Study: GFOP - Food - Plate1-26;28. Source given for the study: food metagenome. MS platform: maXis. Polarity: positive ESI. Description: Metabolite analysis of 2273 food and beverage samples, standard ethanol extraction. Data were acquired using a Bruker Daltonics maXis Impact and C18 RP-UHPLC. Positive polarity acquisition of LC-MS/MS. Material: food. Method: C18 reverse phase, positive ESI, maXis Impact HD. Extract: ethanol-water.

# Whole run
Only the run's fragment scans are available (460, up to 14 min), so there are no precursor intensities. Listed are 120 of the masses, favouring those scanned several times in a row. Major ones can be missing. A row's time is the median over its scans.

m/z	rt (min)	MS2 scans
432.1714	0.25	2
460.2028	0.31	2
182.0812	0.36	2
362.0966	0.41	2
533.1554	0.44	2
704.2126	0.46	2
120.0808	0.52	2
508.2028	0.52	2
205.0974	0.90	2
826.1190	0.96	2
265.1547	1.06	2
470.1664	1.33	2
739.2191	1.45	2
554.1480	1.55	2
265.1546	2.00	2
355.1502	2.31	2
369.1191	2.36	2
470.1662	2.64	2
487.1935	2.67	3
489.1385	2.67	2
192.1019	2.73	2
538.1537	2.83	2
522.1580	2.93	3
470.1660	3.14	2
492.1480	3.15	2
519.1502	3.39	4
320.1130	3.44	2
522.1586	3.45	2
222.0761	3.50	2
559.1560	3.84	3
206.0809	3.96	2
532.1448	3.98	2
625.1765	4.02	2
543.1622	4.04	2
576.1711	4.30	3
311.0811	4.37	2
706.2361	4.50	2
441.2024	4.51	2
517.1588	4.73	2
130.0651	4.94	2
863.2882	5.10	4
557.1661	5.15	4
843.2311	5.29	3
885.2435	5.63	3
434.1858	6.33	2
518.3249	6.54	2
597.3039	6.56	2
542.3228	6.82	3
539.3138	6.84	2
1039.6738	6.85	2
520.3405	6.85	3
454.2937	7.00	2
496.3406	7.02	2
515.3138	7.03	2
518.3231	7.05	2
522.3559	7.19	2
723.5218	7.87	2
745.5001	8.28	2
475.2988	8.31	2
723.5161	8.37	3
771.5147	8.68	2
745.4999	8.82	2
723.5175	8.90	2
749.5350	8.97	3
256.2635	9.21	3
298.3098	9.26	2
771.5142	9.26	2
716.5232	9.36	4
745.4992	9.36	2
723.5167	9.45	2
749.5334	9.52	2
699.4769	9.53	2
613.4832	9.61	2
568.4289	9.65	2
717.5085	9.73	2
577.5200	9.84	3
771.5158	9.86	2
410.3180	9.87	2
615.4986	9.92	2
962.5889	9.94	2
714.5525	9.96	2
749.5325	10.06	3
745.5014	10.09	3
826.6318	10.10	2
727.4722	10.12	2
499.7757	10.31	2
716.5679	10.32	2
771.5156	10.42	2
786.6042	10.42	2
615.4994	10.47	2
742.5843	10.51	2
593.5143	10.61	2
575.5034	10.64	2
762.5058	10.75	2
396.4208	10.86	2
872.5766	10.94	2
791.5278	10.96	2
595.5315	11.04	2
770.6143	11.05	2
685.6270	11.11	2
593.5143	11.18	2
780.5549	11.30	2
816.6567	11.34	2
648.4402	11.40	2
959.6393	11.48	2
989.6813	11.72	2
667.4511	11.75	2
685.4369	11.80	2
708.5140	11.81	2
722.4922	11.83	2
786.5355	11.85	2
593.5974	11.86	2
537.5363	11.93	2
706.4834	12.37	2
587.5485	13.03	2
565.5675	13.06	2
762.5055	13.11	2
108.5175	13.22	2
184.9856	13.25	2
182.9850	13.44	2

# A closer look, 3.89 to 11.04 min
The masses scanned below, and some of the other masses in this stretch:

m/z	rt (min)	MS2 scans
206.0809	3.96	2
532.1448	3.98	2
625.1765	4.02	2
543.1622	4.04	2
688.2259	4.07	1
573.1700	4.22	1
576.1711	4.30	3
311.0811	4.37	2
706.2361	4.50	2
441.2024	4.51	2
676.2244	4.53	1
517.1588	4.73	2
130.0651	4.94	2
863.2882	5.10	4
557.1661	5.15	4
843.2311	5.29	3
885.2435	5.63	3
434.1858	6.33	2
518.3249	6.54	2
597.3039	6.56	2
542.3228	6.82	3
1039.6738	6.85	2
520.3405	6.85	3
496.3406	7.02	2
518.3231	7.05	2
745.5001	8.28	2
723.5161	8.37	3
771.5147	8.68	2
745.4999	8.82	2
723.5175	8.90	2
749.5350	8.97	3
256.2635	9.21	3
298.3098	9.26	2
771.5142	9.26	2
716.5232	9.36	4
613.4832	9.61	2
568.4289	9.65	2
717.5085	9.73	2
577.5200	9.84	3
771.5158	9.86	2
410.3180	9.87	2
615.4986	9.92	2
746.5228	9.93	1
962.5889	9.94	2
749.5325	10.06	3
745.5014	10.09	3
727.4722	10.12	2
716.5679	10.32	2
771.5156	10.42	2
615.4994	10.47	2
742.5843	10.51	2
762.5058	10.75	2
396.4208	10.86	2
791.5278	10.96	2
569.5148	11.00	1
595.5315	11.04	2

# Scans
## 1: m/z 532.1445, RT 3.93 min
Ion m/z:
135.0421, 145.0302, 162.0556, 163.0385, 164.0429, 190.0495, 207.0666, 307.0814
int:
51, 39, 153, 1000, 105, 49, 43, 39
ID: Tentative composition C25H26NO12+.
Annotated peaks: m/z 162.0556 C9H8NO2+ | m/z 163.0385 C9H7O3+ | m/z 190.0495 C10H8NO3+

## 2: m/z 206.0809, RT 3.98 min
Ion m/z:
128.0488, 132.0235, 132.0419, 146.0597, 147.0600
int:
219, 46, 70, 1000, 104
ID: Tentatively Methyl oxindole-3-acetate, COC(=O)CC1C(=O)Nc2ccccc21 (C11H11NO3, [M+H]+). Likely class: Indoles and derivatives.
Structure candidates for C11H11NO3 [M+H]+, most likely first: Methyl oxindole-3-acetate, COC(=O)CC1C(=O)Nc2ccccc21, p=0.69 | 2-(4-oxo-2,3-dihydro-1H-quinolin-2-yl)acetic acid, O=C(O)CC1CC(=O)c2ccccc2N1, p=0.04 | not listed, p=0.27
Annotated peaks: m/z 128.0488 C9H6N+ (loss of C2H6O3) | m/z 146.0597 C9H8NO+ (loss of C2H4O2)

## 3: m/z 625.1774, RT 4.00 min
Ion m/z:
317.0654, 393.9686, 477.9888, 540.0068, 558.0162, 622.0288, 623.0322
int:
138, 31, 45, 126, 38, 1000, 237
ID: The ion is C28H33O16+. Some main peaks are unassigned, so the spectrum may be mixed.

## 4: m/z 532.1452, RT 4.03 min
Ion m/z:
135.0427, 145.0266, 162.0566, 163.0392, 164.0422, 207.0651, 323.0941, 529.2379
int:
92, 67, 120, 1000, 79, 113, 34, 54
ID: Tentative composition C25H26NO12+.
Annotated peaks: m/z 163.0392 C9H7O3+ | m/z 207.0651 C11H11O4+

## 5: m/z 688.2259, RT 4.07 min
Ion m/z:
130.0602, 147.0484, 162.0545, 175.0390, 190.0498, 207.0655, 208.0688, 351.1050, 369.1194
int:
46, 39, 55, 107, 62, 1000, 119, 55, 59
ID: Tentative composition C34H39KN3O10+. This ion alone may not settle the call.
Annotated peaks: m/z 130.0602 C4H8N3O2+ | m/z 162.0545 C9H8NO2+ | m/z 175.0390 C10H7O3+ | m/z 190.0498 C10H8NO3+ | m/z 207.0655 C11H11O4+ | m/z 369.1194 C17H21O9+

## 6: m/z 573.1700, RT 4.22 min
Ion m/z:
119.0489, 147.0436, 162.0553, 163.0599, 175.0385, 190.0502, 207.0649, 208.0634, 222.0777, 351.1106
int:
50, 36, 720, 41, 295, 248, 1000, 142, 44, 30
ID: Candidate ion formulas, none certain: C31H29N2O7S+, score 0.10.

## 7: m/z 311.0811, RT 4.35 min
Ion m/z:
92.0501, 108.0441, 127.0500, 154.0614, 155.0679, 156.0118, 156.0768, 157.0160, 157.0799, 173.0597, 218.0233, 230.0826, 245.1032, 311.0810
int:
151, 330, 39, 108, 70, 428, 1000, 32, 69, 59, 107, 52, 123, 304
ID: [M+H]+ of C12H14N4O4S, probably Sulfadimethoxine, COc1cc(NS(=O)(=O)c2ccc(N)cc2)nc(OC)n1. Likely class: Benzene and substituted derivatives.
Structure candidates for C12H14N4O4S [M+H]+, most likely first: Sulfadimethoxine, COc1cc(NS(=O)(=O)c2ccc(N)cc2)nc(OC)n1, p=0.79 | sulphamoprine, COc1cc(OC)nc(NS(=O)(=O)c2ccc(N)cc2)n1, p=0.09 | Sulfadoxine, COc1ncnc(NS(=O)(=O)c2ccc(N)cc2)c1OC, p=0.05 | not listed, p=0.07
Annotated peaks: m/z 92.0501 C6H6N+ | m/z 108.0441 C6H6NO+ | m/z 154.0614 C6H8N3O2+ | m/z 156.0118 C6H6NO2S+ | m/z 156.0768 C6H10N3O2+ | m/z 218.0233 C6H8N3O4S+ (loss of C6H7N) | m/z 245.1032 C12H13N4O2+ (loss of H2O2S) | m/z 311.0810 C12H15N4O4S+ precursor

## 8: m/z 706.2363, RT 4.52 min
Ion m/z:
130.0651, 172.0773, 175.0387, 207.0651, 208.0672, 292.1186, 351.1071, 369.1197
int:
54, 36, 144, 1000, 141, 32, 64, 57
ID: Tentative composition C33H40NO16+.
Annotated peaks: m/z 130.0651 C9H8N+ | m/z 175.0387 C10H7O3+ | m/z 207.0651 C11H11O4+ | m/z 351.1071 C17H19O8+ | m/z 369.1197 C17H21O9+

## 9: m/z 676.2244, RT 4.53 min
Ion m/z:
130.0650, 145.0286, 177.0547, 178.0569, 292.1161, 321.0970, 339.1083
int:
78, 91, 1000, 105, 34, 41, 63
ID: Tentative composition C32H38NO15+.
Annotated peaks: m/z 145.0286 C9H5O2+ | m/z 177.0547 C10H9O3+ | m/z 321.0970 C16H17O7+ | m/z 339.1083 C16H19O8+

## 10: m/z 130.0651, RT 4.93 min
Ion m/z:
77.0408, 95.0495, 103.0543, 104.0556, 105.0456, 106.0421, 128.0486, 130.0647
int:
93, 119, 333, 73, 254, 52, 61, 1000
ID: Tentative composition C9H8N+. This spectrum alone may not be enough to confirm it.

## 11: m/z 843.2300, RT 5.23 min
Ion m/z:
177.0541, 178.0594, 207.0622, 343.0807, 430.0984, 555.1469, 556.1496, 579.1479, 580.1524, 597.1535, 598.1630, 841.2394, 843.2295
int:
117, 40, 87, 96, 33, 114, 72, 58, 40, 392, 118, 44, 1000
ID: The ion is C38H44NaO20+.

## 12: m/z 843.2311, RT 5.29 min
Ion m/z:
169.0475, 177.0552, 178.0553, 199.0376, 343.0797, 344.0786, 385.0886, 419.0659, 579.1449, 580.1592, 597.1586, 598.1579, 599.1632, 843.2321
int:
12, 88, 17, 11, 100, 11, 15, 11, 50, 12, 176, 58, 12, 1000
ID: Tentatively COc1cc(C=CC(=O)OCC2OC(COC(C)=O)(OC3OC(COC(C)=O)C(O)C(O)C3OC(C)=O)C(OC(=O)C=Cc3ccc(O)c(OC)c3)C2O)ccc1O or a related isomer (C38H44O20, [M+Na]+).
Structure candidates for C38H44O20 [M+Na]+, most likely first: COc1cc(C=CC(=O)OCC2OC(COC(C)=O)(OC3OC(COC(C)=O)C(O)C(O)C3OC(C)=O)C(OC(=O)C=Cc3ccc(O)c(OC)c3)C2O)ccc1O, p=0.08 | COc1cc(C=CC(=O)OCC2OC(CO)(OC3OC(COC(C)=O)C(O)C(O)C3OC(C)=O)C(OC(=O)C=Cc3ccc(O)c(OC)c3)C2OC(C)=O)ccc1O (in silico), p=0.06 | COc1cc(C=CC(=O)OCC2OC(CO)(OC3OC(COC(C)=O)C(O)C(OC(C)=O)C3O)C(OC(=O)C=Cc3ccc(O)c(OC)c3)C2OC(C)=O)ccc1O (in silico), p=0.03 | not listed, p=0.83
Annotated peaks: m/z 169.0475 C6H10NaO4+ | m/z 177.0552 C10H9O3+ | m/z 199.0376 C10H8NaO3+ | m/z 343.0797 C16H16NaO7+ | m/z 385.0886 C18H18NaO8+ | m/z 843.2321 C38H44NaO20+ precursor

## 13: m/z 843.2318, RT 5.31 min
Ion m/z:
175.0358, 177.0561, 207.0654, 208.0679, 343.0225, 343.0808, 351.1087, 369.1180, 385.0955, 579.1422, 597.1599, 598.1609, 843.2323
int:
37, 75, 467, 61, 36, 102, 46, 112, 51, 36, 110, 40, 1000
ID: Tentatively COc1cc(C=CC(=O)OCC2OC(COC(C)=O)(OC3OC(COC(C)=O)C(O)C(O)C3OC(C)=O)C(OC(=O)C=Cc3ccc(O)c(OC)c3)C2O)ccc1O or a related isomer (C38H44O20, [M+Na]+). Likely class: Carboxylic acids and derivatives. This scan alone may not settle the call.
Structure candidates for C38H44O20 [M+Na]+, most likely first: COc1cc(C=CC(=O)OCC2OC(COC(C)=O)(OC3OC(COC(C)=O)C(O)C(O)C3OC(C)=O)C(OC(=O)C=Cc3ccc(O)c(OC)c3)C2O)ccc1O, p=0.07 | COc1cc(C=CC(=O)OCC2OC(CO)(OC3OC(COC(C)=O)C(O)C(O)C3OC(C)=O)C(OC(=O)C=Cc3ccc(O)c(OC)c3)C2OC(C)=O)ccc1O (in silico), p=0.05 | not listed, p=0.88
Annotated peaks: m/z 175.0358 C8H8NaO3+ | m/z 207.0654 C11H11O4+ | m/z 343.0808 C18H15O7+ | m/z 351.1087 C17H19O8+ | m/z 369.1180 C17H21O9+ | m/z 385.0955 C11H22NaO13+ | m/z 579.1422 C19H31O20+ | m/z 843.2323 C38H44NaO20+ precursor

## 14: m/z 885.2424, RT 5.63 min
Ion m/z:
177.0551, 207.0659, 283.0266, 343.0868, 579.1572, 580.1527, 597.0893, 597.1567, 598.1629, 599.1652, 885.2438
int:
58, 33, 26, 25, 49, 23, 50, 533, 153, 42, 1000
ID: Tentatively COc1cc(C=CC(=O)OCC2OC(COC(C)=O)(OC3OC(COC(C)=O)C(OC(C)=O)C(O)C3OC(C)=O)C(OC(=O)C=Cc3ccc(O)c(OC)c3)C2O)ccc1O or a related isomer (C40H46O21, [M+Na]+). Likely class: Carboxylic acids and derivatives.
Annotated peaks: m/z 177.0551 C10H9O3+ | m/z 207.0659 C11H11O4+ | m/z 283.0266 C6H12NaO11+ | m/z 343.0868 C11H19O12+ | m/z 579.1572 C23H31O17+ | m/z 597.1567 C28H30NaO13+ | m/z 885.2438 C40H46NaO21+ precursor

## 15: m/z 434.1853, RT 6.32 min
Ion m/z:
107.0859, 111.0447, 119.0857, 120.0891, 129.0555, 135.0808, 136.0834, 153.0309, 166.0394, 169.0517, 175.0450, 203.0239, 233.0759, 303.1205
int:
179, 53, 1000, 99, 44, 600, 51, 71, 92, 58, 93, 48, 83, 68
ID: Low-mass fragments fit 135.0808 C9H11O+, 119.0857 C9H11+, 111.0447 C6H7O2+, 107.0859 C8H11+.

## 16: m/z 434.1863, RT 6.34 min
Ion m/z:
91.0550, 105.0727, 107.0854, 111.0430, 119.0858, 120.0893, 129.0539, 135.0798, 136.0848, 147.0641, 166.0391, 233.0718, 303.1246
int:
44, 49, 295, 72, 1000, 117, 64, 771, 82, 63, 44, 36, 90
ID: Low-mass fragments fit 119.0858 C9H11+, 107.0854 C8H11+.

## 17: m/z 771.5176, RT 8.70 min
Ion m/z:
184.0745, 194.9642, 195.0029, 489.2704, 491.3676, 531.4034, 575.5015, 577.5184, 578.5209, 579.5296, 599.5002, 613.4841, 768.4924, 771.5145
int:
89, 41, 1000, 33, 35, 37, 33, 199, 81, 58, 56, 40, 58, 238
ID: Likely formula C40H77O10P ([M+Na]+, ion C40H77NaO10P+). Likely class: Glycerophospholipids.
Annotated peaks: m/z 195.0029 C3H9NaO6P+ | m/z 599.5002 C37H68NaO4+ | m/z 613.4841 C39H65O5+ | m/z 771.5145 C40H77NaO10P+ precursor

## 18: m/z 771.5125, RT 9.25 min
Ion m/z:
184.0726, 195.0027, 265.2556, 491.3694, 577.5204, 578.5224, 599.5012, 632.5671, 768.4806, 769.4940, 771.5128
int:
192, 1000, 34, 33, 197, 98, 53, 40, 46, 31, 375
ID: Likely formula C40H77O10P ([M+Na]+, ion C40H77NaO10P+). Likely class: Glycerophospholipids.
Annotated peaks: m/z 195.0027 C3H9NaO6P+ | m/z 577.5204 C37H69O4+ | m/z 771.5128 C40H77NaO10P+ precursor

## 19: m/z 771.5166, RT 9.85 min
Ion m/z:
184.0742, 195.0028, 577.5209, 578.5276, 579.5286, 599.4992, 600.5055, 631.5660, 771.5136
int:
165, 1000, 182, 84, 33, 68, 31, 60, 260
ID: Tentative composition C40H77NaO10P+.
Annotated peaks: m/z 195.0028 C3H9NaO6P+ | m/z 577.5209 C37H69O4+ | m/z 599.4992 C37H68NaO4+ | m/z 631.5660 C39H76NaO4+ | m/z 771.5136 C40H77NaO10P+ precursor

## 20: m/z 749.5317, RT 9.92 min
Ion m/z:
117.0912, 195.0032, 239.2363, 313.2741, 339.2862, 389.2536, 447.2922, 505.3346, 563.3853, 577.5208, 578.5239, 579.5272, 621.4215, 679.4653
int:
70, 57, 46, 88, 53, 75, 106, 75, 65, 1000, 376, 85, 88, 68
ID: Likely formula C40H77O10P ([M+H]+, ion C40H78O10P+).
Annotated peaks: m/z 117.0912 C6H13O2+ | m/z 239.2363 C16H31O+ | m/z 313.2741 C19H37O3+ | m/z 389.2536 C20H37O7+ | m/z 577.5208 C37H69O4+

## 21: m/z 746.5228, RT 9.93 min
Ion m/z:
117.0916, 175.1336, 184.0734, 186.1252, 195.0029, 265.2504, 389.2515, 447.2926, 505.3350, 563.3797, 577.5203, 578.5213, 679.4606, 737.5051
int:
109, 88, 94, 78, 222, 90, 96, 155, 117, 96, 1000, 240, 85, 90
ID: Low-mass fragments fit 117.0916 C6H13O2+.

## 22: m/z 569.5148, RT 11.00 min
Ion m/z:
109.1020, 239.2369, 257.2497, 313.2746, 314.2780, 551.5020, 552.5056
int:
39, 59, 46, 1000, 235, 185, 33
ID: Likely formula C35H68O5 ([M+H]+, ion C35H69O5+).
Annotated peaks: m/z 239.2369 C16H31O+ | m/z 313.2746 C19H37O3+ | m/z 551.5020 C35H67O4+ (loss of H2O)

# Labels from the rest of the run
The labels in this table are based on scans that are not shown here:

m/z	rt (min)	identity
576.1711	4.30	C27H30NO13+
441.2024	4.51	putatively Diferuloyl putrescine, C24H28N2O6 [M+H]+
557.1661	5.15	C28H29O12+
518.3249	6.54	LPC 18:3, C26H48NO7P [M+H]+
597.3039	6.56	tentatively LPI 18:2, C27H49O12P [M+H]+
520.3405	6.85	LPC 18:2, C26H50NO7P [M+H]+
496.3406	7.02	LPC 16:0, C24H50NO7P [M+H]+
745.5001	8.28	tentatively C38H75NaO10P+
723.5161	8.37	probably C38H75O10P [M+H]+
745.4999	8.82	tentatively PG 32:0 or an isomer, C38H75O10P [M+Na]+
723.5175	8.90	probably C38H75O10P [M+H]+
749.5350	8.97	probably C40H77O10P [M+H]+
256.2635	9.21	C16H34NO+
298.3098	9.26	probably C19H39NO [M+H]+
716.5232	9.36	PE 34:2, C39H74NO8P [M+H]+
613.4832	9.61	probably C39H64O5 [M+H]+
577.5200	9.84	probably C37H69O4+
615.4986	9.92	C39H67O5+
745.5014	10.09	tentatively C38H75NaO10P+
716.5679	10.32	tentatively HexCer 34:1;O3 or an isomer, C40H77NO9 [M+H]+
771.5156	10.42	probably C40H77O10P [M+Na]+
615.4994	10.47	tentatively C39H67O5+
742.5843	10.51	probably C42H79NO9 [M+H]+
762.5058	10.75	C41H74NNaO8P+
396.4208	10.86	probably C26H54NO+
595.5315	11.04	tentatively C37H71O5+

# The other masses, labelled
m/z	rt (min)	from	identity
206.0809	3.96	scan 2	tentatively Methyl oxindole-3-acetate, C11H11NO3 [M+H]+
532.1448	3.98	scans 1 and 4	tentatively C25H26NO12+
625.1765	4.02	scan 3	probably C28H33O16+ (the spectrum may be mixed)
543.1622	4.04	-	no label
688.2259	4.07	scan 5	tentatively C34H39KN3O10+
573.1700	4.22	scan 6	no label
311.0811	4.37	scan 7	likely Sulfadimethoxine, C12H14N4O4S [M+H]+, often an added standard
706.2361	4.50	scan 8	tentatively C33H40NO16+
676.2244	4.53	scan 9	tentatively C32H38NO15+
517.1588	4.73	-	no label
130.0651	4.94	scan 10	tentatively C9H8N+
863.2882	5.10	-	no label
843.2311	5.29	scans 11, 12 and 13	tentatively COc1cc(C=CC(=O)OCC2OC(COC(C)=O)(OC3OC(COC(C)=O)C(O)C(O)C3OC(C)=O)C(OC(=O)C=Cc3ccc(O)c(OC)c3)C2O)ccc1O or an isomer, C38H44O20 [M+Na]+
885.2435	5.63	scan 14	tentatively COc1cc(C=CC(=O)OCC2OC(COC(C)=O)(OC3OC(COC(C)=O)C(OC(C)=O)C(O)C3OC(C)=O)C(OC(=O)C=Cc3ccc(O)c(OC)c3)C2O)ccc1O or an isomer, C40H46O21 [M+Na]+
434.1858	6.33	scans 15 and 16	no label
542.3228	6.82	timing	probably [M+Na]+ of the molecule that gives 520.3405 (LPC 18:2)
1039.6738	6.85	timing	probably [2M+H]+ of the molecule that gives 520.3405 (LPC 18:2)
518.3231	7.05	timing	probably [M+Na]+ of the molecule that gives 496.3406 (LPC 16:0)
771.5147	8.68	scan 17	probably C40H77O10P [M+Na]+
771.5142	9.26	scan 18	probably C40H77O10P [M+Na]+
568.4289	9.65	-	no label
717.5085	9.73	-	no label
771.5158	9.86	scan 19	tentatively C40H77NaO10P+
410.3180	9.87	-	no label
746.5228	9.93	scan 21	no label
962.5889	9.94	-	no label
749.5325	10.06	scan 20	probably C40H77O10P [M+H]+
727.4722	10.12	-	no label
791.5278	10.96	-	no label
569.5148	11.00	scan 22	probably C35H68O5 [M+H]+

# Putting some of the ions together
- At 6.85 min, 3 masses probably come from one molecule, LPC 18:2 (C26H50NO7P): 520.3405 [M+H]+, 542.3228 [M+Na]+ and 1039.6738 [2M+H]+.
- At 7.02 min, 2 masses probably come from one molecule, LPC 16:0 (C24H50NO7P): 496.3406 [M+H]+ and 518.3231 [M+Na]+.